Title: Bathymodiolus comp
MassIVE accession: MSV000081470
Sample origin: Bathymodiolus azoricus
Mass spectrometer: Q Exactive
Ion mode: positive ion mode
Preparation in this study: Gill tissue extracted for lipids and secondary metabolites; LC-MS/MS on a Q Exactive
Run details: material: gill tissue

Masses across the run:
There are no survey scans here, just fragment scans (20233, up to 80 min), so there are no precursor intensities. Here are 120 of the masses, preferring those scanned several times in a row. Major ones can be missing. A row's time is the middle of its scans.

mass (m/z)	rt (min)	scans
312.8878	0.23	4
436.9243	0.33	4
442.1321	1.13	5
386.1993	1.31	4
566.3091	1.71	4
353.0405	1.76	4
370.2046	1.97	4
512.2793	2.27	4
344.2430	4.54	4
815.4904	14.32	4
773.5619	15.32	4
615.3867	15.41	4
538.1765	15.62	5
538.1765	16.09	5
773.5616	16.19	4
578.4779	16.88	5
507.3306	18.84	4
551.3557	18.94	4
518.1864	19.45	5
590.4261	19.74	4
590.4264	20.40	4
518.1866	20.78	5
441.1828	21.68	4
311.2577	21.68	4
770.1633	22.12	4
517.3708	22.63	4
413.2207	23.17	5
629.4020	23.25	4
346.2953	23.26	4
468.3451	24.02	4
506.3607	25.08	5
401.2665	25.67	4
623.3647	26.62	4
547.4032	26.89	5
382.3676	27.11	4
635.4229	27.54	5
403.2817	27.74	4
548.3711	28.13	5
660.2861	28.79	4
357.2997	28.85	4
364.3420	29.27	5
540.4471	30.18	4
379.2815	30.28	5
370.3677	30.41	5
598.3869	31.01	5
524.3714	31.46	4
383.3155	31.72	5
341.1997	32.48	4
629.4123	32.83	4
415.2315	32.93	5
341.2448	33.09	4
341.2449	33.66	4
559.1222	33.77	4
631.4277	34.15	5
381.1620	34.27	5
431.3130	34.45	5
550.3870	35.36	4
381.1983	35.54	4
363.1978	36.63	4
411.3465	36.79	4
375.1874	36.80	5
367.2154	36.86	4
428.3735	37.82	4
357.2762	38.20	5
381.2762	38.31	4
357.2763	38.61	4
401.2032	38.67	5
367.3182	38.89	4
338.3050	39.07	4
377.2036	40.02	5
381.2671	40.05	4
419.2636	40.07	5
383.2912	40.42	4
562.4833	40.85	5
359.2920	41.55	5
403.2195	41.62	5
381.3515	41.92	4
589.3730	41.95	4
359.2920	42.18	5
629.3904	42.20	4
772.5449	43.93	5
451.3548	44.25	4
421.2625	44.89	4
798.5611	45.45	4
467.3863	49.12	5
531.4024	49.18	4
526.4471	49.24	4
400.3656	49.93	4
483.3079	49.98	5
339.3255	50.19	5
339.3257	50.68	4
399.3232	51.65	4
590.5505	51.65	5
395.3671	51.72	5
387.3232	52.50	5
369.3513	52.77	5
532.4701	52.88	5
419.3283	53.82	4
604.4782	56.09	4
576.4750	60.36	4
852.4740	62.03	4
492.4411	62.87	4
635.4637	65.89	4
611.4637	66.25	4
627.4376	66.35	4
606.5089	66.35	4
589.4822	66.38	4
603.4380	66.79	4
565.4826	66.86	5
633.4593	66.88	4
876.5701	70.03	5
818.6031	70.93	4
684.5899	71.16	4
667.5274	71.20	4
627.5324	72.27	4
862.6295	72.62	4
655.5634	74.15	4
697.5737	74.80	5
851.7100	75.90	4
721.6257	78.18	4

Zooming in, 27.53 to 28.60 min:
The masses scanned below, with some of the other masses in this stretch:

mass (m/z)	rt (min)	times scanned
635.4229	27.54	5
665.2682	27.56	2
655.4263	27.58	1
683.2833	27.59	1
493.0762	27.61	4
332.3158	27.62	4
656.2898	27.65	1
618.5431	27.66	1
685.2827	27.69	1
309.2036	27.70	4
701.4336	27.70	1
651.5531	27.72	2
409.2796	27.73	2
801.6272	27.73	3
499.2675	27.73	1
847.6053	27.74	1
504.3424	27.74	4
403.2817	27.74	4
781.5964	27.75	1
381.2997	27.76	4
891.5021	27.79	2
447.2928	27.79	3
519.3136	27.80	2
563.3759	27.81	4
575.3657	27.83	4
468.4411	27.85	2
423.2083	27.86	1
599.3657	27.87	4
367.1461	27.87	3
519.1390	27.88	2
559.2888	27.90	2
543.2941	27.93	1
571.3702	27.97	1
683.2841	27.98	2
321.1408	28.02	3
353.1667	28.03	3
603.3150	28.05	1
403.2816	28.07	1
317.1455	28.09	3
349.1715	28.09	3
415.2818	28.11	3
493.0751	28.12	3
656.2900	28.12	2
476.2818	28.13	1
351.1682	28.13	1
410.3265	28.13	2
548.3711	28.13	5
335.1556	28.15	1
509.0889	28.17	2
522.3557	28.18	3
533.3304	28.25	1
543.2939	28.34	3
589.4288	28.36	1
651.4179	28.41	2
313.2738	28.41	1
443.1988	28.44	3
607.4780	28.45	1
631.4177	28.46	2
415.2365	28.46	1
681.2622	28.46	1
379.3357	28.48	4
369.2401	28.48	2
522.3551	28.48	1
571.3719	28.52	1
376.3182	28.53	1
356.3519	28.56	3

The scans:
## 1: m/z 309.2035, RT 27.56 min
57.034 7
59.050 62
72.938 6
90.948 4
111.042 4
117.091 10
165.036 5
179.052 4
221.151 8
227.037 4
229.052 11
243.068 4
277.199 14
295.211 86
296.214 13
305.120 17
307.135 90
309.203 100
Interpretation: Tentative composition C16H30NaO4+. This scan alone may not settle the call. Much of the strong signal is not assigned to this ion.

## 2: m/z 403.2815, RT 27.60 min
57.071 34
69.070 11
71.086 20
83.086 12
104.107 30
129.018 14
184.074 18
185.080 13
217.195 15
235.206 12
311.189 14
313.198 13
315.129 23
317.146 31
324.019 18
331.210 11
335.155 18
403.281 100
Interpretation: Low-mass fragments fit 104.107 C5H14NO+, 83.086 C6H11+, 71.086 C5H11+, 69.070 C5H9+, 57.071 C4H9+. No formula scored well. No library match.

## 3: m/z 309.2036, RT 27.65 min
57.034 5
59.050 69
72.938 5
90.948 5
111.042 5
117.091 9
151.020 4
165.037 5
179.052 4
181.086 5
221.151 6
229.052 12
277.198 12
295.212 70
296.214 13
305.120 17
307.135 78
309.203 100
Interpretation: Tentative composition C16H30NaO4+. This scan alone may not settle the call.

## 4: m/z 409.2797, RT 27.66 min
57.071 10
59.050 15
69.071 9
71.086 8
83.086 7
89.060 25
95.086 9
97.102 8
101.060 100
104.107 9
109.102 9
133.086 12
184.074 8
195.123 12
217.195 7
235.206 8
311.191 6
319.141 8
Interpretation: C20H41O8+; most likely C20H40O8 as [M+H]+. No structure assigned. (p = 0.87).
Assigned peaks: 57.071 C4H9+; 59.050 C3H7O+; 69.071 C5H9+; 71.086 C5H11+; 83.086 C6H11+; 89.060 C4H9O2+; 95.086 C7H11+; 97.102 C7H13+; 101.060 C5H9O2+; 109.102 C8H13+; 133.086 C6H13O3+; 195.123 C8H19O5+; 217.195 C16H25+

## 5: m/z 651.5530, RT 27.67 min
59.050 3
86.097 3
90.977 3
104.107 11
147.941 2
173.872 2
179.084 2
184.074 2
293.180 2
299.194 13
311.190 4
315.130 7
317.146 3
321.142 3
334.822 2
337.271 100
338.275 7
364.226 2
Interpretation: C38H76NaO6+; most likely C19H38O3 as [2M+Na]+. No structure assigned. Another ion of the same compound would help confirm this. (p = 0.75).
Assigned peaks: 337.271 C19H38NaO3+

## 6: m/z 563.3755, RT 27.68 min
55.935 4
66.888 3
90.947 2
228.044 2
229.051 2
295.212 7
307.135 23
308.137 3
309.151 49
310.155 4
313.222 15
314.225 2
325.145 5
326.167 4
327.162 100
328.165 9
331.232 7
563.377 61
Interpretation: Ion formula C27H56NaO10+; adduct and structure open. Another ion of the same compound would help confirm this.

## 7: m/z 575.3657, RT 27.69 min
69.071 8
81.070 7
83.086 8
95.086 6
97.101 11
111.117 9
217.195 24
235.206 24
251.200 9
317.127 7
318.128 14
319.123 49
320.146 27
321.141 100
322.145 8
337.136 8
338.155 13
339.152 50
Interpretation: Low-mass fragments fit 111.117 C8H15+, 97.101 C7H13+, 95.086 C7H11+, 83.086 C6H11+, 81.070 C6H9+, 69.071 C5H9+. No formula scored well. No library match.

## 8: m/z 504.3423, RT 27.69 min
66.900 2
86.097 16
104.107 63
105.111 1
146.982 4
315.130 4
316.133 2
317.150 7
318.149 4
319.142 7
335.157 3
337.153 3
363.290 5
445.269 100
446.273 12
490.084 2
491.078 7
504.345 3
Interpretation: A weak lead: LPC O-16:0, C24H52NO6P, [M+Na]+. (p = 0.62).
Assigned peaks: 86.097 C5H12N+; 104.107 C5H14NO+; 146.982 C2H5NaO4P+; 317.150 C13H27NaO5P+; 363.290 C23H39O3+; 445.269 C21H43NaO6P+; 504.345 C24H52NNaO6P+ (precursor)

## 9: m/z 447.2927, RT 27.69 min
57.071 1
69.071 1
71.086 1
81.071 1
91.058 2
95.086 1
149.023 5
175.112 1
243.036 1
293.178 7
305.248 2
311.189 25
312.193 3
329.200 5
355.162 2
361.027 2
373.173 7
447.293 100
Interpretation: Ion formula C21H44NaO8+; adduct and structure open. Another ion of the same compound would help confirm this.

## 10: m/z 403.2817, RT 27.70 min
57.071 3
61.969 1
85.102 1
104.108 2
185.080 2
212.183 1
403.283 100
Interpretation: Ion formula C23H40NaO4+; adduct and structure open. Another ion of the same compound would help confirm this.

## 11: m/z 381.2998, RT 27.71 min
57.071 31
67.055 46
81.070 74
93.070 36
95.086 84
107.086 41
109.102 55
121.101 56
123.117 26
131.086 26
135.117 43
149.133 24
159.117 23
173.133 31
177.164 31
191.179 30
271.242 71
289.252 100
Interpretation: C23H41O4+; most likely C23H40O4 as [M+H]+. No structure assigned. (p = 0.97). Likely class: Glycerolipids.
Assigned peaks: 57.071 C4H9+; 67.055 C5H7+; 81.070 C6H9+; 93.070 C7H9+; 95.086 C7H11+; 107.086 C8H11+; 109.102 C8H13+; 121.101 C9H13+; 123.117 C9H15+; 131.086 C10H11+; 135.117 C10H15+; 149.133 C11H17+; 159.117 C12H15+; 173.133 C13H17+; 177.164 C13H21+; 191.179 C14H23+; 271.242 C20H31+; 289.252 C20H33O+

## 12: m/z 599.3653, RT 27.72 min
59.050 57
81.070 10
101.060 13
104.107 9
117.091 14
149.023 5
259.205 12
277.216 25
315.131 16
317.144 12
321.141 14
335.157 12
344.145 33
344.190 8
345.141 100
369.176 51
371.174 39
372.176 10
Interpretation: Low-mass fragments fit 117.091 C6H13O2+, 104.107 C5H14NO+, 101.060 C5H9O2+, 81.070 C6H9+. No formula scored well. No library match.

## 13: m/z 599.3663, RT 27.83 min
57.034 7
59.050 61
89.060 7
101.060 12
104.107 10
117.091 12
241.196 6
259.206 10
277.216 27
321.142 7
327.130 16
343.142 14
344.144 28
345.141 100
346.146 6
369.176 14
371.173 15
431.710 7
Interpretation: Low-mass fragments fit 117.091 C6H13O2+, 104.107 C5H14NO+, 101.060 C5H9O2+, 89.060 C4H9O2+. No formula scored well. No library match.

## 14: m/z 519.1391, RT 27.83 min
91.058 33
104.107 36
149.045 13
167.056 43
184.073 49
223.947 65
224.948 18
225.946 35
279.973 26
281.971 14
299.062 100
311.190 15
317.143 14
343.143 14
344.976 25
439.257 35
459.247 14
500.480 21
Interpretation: Reads as metal adduct ion. This scan alone may not settle the call. (p = 0.79)

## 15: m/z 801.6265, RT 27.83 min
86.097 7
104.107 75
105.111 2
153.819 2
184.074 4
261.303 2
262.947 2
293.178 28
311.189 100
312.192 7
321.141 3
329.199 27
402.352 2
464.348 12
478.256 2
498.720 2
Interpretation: Low-mass fragments fit 104.107 C5H14NO+, 86.097 C5H12N+. No formula scored well. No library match.

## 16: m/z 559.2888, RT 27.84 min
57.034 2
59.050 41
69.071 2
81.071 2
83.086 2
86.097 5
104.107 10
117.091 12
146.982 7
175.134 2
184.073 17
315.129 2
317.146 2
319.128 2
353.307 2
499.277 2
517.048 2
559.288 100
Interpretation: Low-mass fragments fit 117.091 C6H13O2+, 104.107 C5H14NO+, 86.097 C5H12N+. No formula scored well. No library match.

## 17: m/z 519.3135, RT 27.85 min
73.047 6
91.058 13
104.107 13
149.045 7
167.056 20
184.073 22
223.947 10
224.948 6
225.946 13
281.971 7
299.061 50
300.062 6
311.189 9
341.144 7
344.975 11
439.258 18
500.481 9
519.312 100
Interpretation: Reads as siloxane background ion. This scan alone may not settle the call. (p = 0.93)

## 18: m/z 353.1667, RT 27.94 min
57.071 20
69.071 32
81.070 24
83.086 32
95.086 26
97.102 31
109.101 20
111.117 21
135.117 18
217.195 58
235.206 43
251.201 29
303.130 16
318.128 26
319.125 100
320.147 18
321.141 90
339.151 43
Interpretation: Mass differences fit CH4O to 321.141. Low-mass fragments fit 135.117 C10H15+, 111.117 C8H15+, 109.101 C8H13+, 97.102 C7H13+, 95.086 C7H11+, 83.086 C6H11+, 81.070 C6H9+, 69.071 C5H9+. Ranked ion formulas (unconfirmed): C23H26ClO+ 0.18. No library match.

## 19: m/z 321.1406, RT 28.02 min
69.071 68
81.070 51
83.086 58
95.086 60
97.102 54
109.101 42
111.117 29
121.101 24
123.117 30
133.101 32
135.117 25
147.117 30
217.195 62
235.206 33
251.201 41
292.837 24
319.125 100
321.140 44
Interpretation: Low-mass fragments fit 135.117 C10H15+, 133.101 C10H13+, 123.117 C9H15+, 121.101 C9H13+, 111.117 C8H15+, 109.101 C8H13+, 97.102 C7H13+, 95.086 C7H11+, 83.086 C6H11+, 81.070 C6H9+, 69.071 C5H9+. No formula scored well. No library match.

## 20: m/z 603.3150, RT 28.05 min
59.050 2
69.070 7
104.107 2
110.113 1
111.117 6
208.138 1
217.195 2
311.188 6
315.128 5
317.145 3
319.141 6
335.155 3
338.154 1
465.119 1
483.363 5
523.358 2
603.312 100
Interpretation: Low-mass fragments fit 111.117 C8H15+, 104.107 C5H14NO+, 69.070 C5H9+. No formula scored well. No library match.

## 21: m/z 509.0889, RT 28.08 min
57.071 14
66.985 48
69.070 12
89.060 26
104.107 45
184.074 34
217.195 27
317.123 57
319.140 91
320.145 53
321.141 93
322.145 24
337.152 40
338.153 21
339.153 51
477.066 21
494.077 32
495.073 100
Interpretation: Low-mass fragments fit 104.107 C5H14NO+, 89.060 C4H9O2+, 69.070 C5H9+. No formula scored well. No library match.

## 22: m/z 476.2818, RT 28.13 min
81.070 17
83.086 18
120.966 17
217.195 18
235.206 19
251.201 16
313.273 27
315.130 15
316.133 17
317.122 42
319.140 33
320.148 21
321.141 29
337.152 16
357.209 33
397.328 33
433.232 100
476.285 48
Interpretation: Low-mass fragments fit 83.086 C6H11+, 81.070 C6H9+. No formula scored well. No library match.

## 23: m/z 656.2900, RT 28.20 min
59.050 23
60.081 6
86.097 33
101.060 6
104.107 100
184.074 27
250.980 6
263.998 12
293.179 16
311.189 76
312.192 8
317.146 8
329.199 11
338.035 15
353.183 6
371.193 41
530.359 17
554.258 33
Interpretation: Low-mass fragments fit 104.107 C5H14NO+, 101.060 C5H9O2+, 86.097 C5H12N+, 60.081 C3H10N+, 59.050 C3H7O+. No formula scored well. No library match.

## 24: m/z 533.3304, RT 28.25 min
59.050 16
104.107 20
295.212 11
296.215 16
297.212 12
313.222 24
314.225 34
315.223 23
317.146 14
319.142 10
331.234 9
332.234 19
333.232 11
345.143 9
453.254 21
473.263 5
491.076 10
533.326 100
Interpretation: Low-mass fragments fit 104.107 C5H14NO+. No formula scored well. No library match.

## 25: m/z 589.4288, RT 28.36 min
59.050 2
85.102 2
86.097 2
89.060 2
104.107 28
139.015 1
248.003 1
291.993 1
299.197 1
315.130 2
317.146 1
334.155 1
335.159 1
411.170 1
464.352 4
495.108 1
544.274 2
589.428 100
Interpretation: Tentative composition C30H62NaO9+. Another ion of the same compound would help confirm this.

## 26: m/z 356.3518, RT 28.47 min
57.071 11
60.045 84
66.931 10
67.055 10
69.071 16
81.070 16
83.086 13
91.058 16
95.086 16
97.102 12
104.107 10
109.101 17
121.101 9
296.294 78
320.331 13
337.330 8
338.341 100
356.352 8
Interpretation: C22H46NO2+; most likely C22H45NO2 as [M+H]+. No structure assigned.

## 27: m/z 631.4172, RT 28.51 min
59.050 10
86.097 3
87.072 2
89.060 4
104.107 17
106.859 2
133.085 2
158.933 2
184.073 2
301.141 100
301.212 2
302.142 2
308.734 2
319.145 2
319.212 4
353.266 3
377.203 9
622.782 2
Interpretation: Low-mass fragments fit 104.107 C5H14NO+, 59.050 C3H7O+. No formula scored well. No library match.

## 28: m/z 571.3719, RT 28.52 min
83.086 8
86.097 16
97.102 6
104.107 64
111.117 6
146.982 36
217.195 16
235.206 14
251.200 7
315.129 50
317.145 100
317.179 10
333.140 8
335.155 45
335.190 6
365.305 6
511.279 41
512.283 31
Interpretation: Low-mass fragments fit 111.117 C8H15+, 104.107 C5H14NO+, 97.102 C7H13+, 86.097 C5H12N+, 83.086 C6H11+. No formula scored well. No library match.

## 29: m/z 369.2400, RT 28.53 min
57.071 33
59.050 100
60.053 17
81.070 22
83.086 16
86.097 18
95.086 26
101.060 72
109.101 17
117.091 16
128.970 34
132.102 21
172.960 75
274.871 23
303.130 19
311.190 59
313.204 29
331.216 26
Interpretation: Low-mass fragments fit 117.091 C6H13O2+, 109.101 C8H13+, 101.060 C5H9O2+, 95.086 C7H11+, 86.097 C5H12N+, 83.086 C6H11+, 81.070 C6H9+, 59.050 C3H7O+. No formula scored well. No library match.

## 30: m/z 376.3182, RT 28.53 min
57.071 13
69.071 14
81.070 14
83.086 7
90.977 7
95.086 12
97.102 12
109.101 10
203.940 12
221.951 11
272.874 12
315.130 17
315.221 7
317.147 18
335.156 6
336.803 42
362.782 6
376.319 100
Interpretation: Low-mass fragments fit 109.101 C8H13+, 97.102 C7H13+, 95.086 C7H11+, 83.086 C6H11+, 81.070 C6H9+, 69.071 C5H9+, 57.071 C4H9+. No formula scored well. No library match.

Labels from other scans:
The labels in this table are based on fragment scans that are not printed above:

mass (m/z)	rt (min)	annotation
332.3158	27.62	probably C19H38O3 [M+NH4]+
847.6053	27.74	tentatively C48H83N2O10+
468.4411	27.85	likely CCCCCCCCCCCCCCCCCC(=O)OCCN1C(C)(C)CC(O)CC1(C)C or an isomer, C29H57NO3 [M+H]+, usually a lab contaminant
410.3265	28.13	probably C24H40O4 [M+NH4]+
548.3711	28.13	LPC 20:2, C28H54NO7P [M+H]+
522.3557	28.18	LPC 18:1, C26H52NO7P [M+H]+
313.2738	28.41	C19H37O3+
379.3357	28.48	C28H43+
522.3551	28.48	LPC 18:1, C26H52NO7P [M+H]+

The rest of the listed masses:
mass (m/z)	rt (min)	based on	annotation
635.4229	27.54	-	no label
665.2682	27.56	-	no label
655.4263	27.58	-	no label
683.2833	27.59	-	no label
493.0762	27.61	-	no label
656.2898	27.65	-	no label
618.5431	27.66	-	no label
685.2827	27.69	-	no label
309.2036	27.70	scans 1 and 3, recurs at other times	tentatively C16H30NaO4+ (the spectrum may be mixed) (perhaps background, or a peak's tail)
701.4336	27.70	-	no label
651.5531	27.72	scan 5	probably C19H38O3 [2M+Na]+
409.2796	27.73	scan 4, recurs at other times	probably C20H40O8 [M+H]+ (perhaps background, or a peak's tail)
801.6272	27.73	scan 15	no label
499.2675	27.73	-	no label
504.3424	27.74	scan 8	tentatively LPC O-16:0, C24H52NO6P [M+Na]+
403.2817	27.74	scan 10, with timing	probably [M+Na]+ of the molecule that gives 381.2997 (C23H40O4)
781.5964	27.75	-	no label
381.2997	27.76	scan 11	probably C23H40O4 [M+H]+
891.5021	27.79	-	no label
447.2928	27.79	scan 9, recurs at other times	probably C21H44NaO8+ (perhaps background, or a peak's tail)
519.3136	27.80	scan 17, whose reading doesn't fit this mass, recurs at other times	no label (perhaps background, or a peak's tail)
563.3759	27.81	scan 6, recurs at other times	probably C27H56NaO10+ (perhaps background, or a peak's tail)
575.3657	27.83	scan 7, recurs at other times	no label (perhaps background, or a peak's tail)
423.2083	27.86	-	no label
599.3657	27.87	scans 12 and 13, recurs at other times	no label (perhaps background, or a peak's tail)
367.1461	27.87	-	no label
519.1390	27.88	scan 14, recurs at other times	probably a metal adduct ion (perhaps background, or a peak's tail)
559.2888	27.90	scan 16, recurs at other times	no label (perhaps background, or a peak's tail)
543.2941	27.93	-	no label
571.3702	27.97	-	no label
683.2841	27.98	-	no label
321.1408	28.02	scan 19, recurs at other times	no label (perhaps background, or a peak's tail)
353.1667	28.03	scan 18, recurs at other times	no label (perhaps background, or a peak's tail)
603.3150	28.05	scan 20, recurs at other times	no label (perhaps background, or a peak's tail)
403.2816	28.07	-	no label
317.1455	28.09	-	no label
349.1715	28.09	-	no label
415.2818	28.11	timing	probably [M+Na]+ of the molecule that gives 410.3265 (C24H40O4)
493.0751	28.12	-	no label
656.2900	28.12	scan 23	no label
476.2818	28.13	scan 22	no label
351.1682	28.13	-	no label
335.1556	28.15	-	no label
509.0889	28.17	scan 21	no label
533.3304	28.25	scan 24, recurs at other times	no label (perhaps background, or a peak's tail)
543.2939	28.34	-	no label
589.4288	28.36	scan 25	tentatively C30H62NaO9+
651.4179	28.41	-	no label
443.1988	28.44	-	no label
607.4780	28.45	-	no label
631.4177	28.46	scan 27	no label
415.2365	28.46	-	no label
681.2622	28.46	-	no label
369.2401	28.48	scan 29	no label
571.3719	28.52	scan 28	no label
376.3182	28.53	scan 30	no label
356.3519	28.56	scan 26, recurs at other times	probably C22H45NO2 [M+H]+ (perhaps background, or a peak's tail)

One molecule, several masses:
- At 27.76 min, 2 masses probably come from one molecule, C23H40O4: 381.2997 [M+H]+ and 403.2817 [M+Na]+.
- At 28.13 min, 2 masses probably come from one molecule, C24H40O4: 410.3265 [M+NH4]+ and 415.2818 [M+Na]+.